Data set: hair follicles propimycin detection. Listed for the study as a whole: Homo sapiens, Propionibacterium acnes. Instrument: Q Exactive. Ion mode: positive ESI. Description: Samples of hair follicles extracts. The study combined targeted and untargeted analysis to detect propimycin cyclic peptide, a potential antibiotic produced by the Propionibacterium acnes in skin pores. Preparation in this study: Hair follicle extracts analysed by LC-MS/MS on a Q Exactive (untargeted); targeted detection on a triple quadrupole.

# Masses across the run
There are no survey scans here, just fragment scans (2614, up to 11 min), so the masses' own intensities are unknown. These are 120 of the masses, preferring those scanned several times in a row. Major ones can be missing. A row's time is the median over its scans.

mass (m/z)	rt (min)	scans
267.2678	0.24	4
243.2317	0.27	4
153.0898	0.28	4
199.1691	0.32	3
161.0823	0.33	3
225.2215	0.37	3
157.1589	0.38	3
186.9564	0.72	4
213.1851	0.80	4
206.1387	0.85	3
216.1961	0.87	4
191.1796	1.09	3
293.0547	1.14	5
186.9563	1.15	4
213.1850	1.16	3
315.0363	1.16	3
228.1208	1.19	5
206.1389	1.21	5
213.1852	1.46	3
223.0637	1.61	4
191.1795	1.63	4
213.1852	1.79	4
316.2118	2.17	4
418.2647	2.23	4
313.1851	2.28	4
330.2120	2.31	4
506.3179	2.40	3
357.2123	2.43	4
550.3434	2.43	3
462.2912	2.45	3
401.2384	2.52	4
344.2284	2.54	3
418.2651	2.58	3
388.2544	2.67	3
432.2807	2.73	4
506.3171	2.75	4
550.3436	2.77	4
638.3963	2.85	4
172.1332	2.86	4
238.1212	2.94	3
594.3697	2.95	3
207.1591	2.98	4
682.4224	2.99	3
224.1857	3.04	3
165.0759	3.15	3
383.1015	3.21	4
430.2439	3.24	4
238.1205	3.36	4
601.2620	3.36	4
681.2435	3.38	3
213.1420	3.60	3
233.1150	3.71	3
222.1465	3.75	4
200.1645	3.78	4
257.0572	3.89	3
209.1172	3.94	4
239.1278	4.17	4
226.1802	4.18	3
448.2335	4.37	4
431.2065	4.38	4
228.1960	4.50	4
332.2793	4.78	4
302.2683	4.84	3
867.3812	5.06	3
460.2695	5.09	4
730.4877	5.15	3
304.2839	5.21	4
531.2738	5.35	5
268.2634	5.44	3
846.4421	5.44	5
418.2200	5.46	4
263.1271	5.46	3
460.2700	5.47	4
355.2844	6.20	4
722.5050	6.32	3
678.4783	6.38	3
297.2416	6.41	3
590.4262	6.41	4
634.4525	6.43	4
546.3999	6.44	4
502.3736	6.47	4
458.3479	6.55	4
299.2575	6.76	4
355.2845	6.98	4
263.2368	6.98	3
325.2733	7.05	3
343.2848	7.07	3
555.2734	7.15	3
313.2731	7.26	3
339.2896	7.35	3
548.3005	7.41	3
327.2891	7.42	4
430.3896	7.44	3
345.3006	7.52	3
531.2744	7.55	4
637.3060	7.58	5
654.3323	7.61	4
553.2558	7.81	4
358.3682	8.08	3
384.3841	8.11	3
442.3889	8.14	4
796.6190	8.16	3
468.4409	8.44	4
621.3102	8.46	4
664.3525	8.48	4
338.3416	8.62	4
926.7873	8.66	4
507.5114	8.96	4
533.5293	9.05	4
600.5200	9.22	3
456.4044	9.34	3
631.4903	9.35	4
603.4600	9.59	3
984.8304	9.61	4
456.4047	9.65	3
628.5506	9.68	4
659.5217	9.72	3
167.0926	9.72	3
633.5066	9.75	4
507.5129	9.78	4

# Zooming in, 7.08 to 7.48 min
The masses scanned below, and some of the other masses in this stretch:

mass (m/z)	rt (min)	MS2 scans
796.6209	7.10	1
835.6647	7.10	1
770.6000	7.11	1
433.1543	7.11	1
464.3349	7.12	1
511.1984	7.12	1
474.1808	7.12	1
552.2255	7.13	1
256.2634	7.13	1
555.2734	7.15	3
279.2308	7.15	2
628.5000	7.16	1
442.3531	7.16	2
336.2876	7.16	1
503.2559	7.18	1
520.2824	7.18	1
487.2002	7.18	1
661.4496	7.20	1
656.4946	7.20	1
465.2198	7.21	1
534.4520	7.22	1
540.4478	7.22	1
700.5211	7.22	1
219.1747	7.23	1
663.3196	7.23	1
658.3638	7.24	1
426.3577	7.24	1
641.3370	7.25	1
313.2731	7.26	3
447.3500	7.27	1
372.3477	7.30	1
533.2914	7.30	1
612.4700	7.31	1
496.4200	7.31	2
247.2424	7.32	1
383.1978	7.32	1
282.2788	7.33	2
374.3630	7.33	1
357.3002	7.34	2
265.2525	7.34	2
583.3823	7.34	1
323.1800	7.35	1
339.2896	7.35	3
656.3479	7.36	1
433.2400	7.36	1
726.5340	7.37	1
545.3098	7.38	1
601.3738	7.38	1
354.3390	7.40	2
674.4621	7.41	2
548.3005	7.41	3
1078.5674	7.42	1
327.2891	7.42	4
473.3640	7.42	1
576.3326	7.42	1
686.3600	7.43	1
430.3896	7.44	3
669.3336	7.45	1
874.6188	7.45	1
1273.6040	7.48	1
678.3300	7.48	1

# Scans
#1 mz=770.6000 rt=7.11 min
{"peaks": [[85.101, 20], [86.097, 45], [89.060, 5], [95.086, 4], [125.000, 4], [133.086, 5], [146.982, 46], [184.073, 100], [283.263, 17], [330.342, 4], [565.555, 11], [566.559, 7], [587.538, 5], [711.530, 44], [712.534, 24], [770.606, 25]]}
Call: By mass alone: 89.060 C4H9O2+, 86.097 C5H12N+, 85.101 C6H13+. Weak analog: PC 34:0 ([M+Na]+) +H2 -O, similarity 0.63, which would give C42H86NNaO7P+.

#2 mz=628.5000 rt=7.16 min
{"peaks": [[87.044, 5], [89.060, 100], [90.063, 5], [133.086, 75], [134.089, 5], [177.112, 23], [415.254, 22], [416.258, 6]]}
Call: Ion C32H70NO10+, likely [M+NH4]+ of C32H66O10; structure open. (p = 0.92). Class: Organooxygen compounds.
Chance of each structure for C32H66O10 [M+NH4]+: CCCCCCCCCCCCCCOCCOCCOCCOCCOCCOCCOCCOCCOCCO 0.50; none of these 0.50

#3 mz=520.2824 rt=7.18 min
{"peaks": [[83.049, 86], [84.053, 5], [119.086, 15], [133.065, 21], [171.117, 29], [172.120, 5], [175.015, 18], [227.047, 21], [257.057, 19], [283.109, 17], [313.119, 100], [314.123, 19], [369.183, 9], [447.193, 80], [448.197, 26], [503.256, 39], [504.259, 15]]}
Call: Formula C25H43N3O5S ([M+Na]+), rings plus double bonds: 6. No structure assigned.

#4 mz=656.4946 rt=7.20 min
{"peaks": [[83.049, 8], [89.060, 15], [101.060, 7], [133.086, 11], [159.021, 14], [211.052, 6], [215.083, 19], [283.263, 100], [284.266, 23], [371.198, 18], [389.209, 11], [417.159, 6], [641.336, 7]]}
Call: By mass alone: 133.086 C6H13O3+, 101.060 C5H9O2+, 89.060 C4H9O2+, 83.049 C5H7O+.

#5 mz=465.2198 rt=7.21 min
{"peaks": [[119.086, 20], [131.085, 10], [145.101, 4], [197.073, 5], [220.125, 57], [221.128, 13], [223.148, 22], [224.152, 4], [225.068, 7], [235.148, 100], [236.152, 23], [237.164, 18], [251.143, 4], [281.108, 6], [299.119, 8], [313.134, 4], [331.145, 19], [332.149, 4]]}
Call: By mass alone: 131.085 C10H11+, 119.086 C9H11+.

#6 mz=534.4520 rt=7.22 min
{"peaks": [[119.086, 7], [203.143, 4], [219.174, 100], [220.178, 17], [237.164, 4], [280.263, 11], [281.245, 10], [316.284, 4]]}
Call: Tentative composition C33H60NO4+. (p = 0.75)

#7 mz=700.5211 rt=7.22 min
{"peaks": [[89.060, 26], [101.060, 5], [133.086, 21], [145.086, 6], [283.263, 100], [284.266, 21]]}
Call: By mass alone: 145.086 C7H13O3+, 133.086 C6H13O3+, 89.060 C4H9O2+. Candidate ion formulas, none certain: C35H74NO12+ 0.68. The first would be C35H70O12 as [M+NH4]+.

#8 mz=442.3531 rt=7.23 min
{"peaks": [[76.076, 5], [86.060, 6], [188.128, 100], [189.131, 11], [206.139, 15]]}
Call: Ion C25H48NO5+, likely [M+H]+ of C25H47NO5; structure open. (p = 0.96)

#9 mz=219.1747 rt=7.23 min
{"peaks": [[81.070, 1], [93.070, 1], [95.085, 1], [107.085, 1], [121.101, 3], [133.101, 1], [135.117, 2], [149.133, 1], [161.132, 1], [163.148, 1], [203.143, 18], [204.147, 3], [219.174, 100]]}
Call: Ion C15H23O+, likely [M+H]+ of C15H22O; structure open. (p = 0.91).
Chance of each structure for C15H22O [M+H]+: 3,5-Di-tert-butylbenzaldehyde, CC(C)(C)c1cc(C=O)cc(C(C)(C)C)c1 0.16; none of these 0.84

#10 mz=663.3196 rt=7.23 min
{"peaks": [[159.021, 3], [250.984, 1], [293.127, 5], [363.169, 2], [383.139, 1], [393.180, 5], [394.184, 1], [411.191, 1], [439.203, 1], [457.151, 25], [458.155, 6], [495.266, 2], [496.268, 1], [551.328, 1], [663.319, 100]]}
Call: Tentative composition C33H54NaO8P2+. (p = 0.69).
Chance of each structure for C33H54O8P2 [M+Na]+: CC(C)(C)c1ccc(OP(O)OCC(CO)(CO)COP(O)Oc2ccc(C(C)(C)C)cc2C(C)(C)C)c(C(C)(C)C)c1 0.44; CC(C)(C)c1cccc(C(C)(C)C)c1OP(O)OCC(CO)(CO)COP(O)Oc1c(C(C)(C)C)cccc1C(C)(C)C 0.07; none of these 0.49

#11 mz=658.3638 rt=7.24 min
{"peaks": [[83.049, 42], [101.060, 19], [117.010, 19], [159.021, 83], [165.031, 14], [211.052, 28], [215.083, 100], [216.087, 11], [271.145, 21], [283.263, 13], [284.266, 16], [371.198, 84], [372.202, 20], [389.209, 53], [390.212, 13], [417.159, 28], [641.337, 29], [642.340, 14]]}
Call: Mass differences fit NH3 to 641.337. Ion C33H58NO8P2+, likely [M+NH4]+ of C33H54O8P2; structure open. (p = 0.87). Class: Benzene and substituted derivatives.
Chance of each structure for C33H54O8P2 [M+NH4]+: CC(C)(C)c1ccc(OP(O)OCC(CO)(CO)COP(O)Oc2ccc(C(C)(C)C)cc2C(C)(C)C)c(C(C)(C)C)c1 0.48; none of these 0.52

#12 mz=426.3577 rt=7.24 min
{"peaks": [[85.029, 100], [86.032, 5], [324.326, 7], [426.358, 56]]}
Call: Composition C25H48NO4+; not identified further. (p = 1.00) Class: Fatty Acyls.

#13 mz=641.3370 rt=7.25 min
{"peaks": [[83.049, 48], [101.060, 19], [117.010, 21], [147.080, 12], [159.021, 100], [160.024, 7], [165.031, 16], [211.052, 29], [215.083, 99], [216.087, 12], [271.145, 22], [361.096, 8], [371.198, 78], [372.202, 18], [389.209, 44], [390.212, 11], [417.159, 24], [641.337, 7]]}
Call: Comes out with scan 11, and together they fit one molecule, C33H54O8P2, as [M+NH4]+ there and [M+H]+ here. The ion is then C33H55O8P2+.
Chance of each structure for C33H54O8P2 [M+H]+: CC(C)(C)c1ccc(OP(O)OCC(CO)(CO)COP(O)Oc2ccc(C(C)(C)C)cc2C(C)(C)C)c(C(C)(C)C)c1 0.49; CC(C)(C)c1cccc(C(C)(C)C)c1OP(O)OCC(CO)(CO)COP(O)Oc1c(C(C)(C)C)cccc1C(C)(C)C 0.16; none of these 0.35

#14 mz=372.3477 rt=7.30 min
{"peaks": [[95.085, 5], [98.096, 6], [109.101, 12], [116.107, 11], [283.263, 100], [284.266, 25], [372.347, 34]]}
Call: [M]+ of C22H46NO3; probably 2-hexadecanoyloxyethyl-(2-hydroxyethyl)-dimethylazanium, CCCCCCCCCCCCCCCC(=O)OCC[N+](C)(C)CCO or a near isomer. (p = 0.79)

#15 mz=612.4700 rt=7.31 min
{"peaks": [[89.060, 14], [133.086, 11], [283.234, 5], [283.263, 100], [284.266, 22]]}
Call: Ion C31H66NO10+, likely [M+NH4]+ of C31H62O10; structure open. This scan alone may not settle the call. (p = 0.84).
Chance of each structure for C31H62O10 [M+NH4]+: CCCCCCCCCCCCCCC(=O)OCCOCCOCCOCCOCCOCCOCCOCCO (in silico) 0.13; none of these 0.87

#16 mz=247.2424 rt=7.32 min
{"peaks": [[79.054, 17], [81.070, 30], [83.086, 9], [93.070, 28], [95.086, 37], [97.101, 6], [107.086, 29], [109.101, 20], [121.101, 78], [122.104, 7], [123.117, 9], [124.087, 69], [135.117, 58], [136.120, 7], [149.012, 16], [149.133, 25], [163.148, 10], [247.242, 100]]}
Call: Composition C18H31+; not identified further. May be an in-source fragment. (p = 1.00)

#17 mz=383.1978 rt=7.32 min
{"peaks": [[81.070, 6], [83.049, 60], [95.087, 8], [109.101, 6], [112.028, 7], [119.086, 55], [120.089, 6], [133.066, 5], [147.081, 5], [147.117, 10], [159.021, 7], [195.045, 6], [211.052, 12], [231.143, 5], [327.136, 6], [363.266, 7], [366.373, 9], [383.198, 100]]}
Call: Mass differences fit C4H8 to 327.136. Tentative composition C20H32O5P+. (p = 0.57)

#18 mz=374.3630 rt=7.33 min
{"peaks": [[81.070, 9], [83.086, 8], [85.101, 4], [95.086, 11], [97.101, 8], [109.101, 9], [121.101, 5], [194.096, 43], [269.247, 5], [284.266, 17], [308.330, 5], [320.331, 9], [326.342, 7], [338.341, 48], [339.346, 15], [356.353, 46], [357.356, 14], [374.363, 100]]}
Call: Ion C22H48NO3+, likely [M+H]+ of C22H47NO3; structure open. (p = 0.85)

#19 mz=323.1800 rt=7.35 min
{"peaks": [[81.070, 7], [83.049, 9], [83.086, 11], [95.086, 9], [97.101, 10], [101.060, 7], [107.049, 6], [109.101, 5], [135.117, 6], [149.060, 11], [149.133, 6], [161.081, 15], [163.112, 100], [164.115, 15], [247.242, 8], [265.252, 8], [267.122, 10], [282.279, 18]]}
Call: By mass alone: 163.112 C11H15O+, 97.101 C7H13+, 95.086 C7H11+, 83.086 C6H11+, 83.049 C5H7O+.

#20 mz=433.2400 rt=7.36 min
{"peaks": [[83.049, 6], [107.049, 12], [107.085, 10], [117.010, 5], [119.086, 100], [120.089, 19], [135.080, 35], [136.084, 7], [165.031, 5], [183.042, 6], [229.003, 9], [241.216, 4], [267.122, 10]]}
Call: By mass alone: 119.086 C9H11+, 107.085 C8H11+, 107.049 C7H7O+, 83.049 C5H7O+.

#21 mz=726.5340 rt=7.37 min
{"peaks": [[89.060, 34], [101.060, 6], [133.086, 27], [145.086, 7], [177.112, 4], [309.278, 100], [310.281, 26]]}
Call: Tentative composition C37H76NO12+. (p = 0.51)

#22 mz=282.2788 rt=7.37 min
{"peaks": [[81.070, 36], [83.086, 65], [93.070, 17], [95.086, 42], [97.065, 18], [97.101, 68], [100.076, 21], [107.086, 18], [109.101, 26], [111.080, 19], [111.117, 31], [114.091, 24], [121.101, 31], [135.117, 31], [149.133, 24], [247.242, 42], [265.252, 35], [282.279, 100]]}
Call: Composition C18H36NO+; not identified further. (p = 1.00) Class: Fatty Acyls.

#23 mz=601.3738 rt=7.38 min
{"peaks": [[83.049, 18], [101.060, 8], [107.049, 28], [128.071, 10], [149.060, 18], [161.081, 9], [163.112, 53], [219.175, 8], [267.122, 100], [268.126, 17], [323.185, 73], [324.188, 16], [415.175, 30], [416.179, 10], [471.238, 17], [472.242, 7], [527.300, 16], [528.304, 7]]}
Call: Tentative composition C35H53O8+. (p = 0.63).
Chance of each structure for C35H52O8 [M+H]+: CC(C)(C)c1cc(CCC(=O)OCC(CO)(CO)COC(=O)CCc2cc(C(C)(C)C)c(O)c(C(C)(C)C)c2)ccc1O (in silico) 0.16; none of these 0.84

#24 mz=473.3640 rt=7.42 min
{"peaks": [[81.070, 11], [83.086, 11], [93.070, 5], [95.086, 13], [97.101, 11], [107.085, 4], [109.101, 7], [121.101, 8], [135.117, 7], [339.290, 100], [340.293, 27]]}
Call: By mass alone: 135.117 C10H15+, 97.101 C7H13+, 95.086 C7H11+, 83.086 C6H11+, 81.070 C6H9+. Candidate ion formulas, none certain: C30H49O4+ 0.21.

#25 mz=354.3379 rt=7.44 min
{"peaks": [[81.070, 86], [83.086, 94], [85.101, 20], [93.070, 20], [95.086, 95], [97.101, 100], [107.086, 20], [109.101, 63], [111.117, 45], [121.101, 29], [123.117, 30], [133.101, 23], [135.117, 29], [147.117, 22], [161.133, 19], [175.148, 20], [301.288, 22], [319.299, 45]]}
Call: Composition C22H44NO2+; not identified further. (p = 0.96)

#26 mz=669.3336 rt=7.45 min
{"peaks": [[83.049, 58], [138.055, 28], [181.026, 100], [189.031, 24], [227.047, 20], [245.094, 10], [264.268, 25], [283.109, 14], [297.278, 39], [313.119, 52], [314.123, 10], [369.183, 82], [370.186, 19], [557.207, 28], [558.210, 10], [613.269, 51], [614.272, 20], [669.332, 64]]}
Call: Mass differences fit C4H8 to 613.269. Tentative composition C34H55O9P2+. This ion alone may not settle the call. (p = 0.65)

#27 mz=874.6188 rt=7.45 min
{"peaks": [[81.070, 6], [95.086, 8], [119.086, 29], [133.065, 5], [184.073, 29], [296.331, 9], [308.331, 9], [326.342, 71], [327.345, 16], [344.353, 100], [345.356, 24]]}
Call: By mass alone: 119.086 C9H11+, 95.086 C7H11+, 81.070 C6H9+.

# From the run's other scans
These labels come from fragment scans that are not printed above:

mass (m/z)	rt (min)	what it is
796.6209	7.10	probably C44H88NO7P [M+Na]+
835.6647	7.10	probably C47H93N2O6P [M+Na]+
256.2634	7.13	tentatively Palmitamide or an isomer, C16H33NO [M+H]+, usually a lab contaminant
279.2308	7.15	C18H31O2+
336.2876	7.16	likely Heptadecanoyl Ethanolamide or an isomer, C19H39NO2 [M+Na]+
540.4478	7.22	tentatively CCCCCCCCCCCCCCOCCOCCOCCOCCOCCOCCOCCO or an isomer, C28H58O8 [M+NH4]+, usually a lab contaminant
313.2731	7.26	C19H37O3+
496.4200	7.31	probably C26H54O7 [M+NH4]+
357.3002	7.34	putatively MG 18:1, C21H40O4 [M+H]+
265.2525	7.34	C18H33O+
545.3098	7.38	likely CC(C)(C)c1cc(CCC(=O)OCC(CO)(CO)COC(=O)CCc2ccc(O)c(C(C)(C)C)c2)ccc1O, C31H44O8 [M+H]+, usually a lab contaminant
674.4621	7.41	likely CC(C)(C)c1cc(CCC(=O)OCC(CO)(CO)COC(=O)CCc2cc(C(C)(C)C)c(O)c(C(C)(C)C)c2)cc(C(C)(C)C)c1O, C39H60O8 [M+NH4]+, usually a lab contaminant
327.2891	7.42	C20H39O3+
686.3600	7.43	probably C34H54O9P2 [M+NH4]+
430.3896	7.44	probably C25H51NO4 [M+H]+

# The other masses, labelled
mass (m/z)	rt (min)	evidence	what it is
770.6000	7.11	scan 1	not assigned
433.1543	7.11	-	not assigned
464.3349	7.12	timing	probably [M+Na]+ of the molecule that gives 442.3531 (C25H47NO5)
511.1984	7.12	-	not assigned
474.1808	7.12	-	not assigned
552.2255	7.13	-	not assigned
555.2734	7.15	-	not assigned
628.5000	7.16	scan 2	probably C32H66O10 [M+NH4]+
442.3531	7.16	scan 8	probably C25H47NO5 [M+H]+
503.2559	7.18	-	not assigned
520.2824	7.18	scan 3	probably C25H43N3O5S [M+Na]+
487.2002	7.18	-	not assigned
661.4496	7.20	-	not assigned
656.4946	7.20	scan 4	not assigned
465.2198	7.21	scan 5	not assigned
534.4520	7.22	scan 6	tentatively C33H60NO4+
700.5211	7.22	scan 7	not assigned
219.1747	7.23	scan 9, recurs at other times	probably C15H22O [M+H]+ (perhaps background, or a peak's tail)
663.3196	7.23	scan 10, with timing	probably [M+Na]+ of the molecule that gives 641.3370 (C33H54O8P2)
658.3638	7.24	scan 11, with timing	probably [M+NH4]+ of the molecule that gives 641.3370 (C33H54O8P2)
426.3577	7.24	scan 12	C25H48NO4+
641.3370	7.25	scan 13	probably C33H54O8P2 [M+H]+
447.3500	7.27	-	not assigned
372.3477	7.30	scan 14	likely 2-hexadecanoyloxyethyl-(2-hydroxyethyl)-dimethylazanium or an isomer, C22H46NO3 [M]+
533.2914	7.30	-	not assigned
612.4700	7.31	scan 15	probably C31H62O10 [M+NH4]+
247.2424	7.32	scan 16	C18H31+
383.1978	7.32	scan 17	tentatively C20H32O5P+
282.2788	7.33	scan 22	C18H36NO+
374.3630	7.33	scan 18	probably C22H47NO3 [M+H]+
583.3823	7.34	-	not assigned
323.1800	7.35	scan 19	not assigned
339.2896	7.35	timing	probably [M+H-H2O]+ of the molecule that gives 357.3002 (putatively MG 18:1)
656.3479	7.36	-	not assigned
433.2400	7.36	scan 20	not assigned
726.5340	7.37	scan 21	tentatively C37H76NO12+
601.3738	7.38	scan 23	tentatively C35H53O8+
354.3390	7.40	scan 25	C22H44NO2+
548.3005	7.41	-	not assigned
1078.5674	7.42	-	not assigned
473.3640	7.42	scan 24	not assigned
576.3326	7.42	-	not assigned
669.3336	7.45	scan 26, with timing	probably [M+H]+ of the molecule that gives 686.3600 (C34H54O9P2)
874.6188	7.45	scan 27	not assigned
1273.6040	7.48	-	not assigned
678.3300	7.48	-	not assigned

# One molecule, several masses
- At 7.16 min, 2 masses probably come from one molecule, C25H47NO5: 442.3531 [M+H]+ and 464.3349 [M+Na]+.
- At 7.25 min, 3 masses probably come from one molecule, C33H54O8P2: 641.3370 [M+H]+, 663.3196 [M+Na]+ and 658.3638 [M+NH4]+.
- At 7.34 min, 2 masses probably come from one molecule, putatively MG 18:1 (C21H40O4): 357.3002 [M+H]+ and 339.2896 [M+H-H2O]+.
- At 7.43 min, 2 masses probably come from one molecule, C34H54O9P2: 686.3600 [M+NH4]+ and 669.3336 [M+H]+.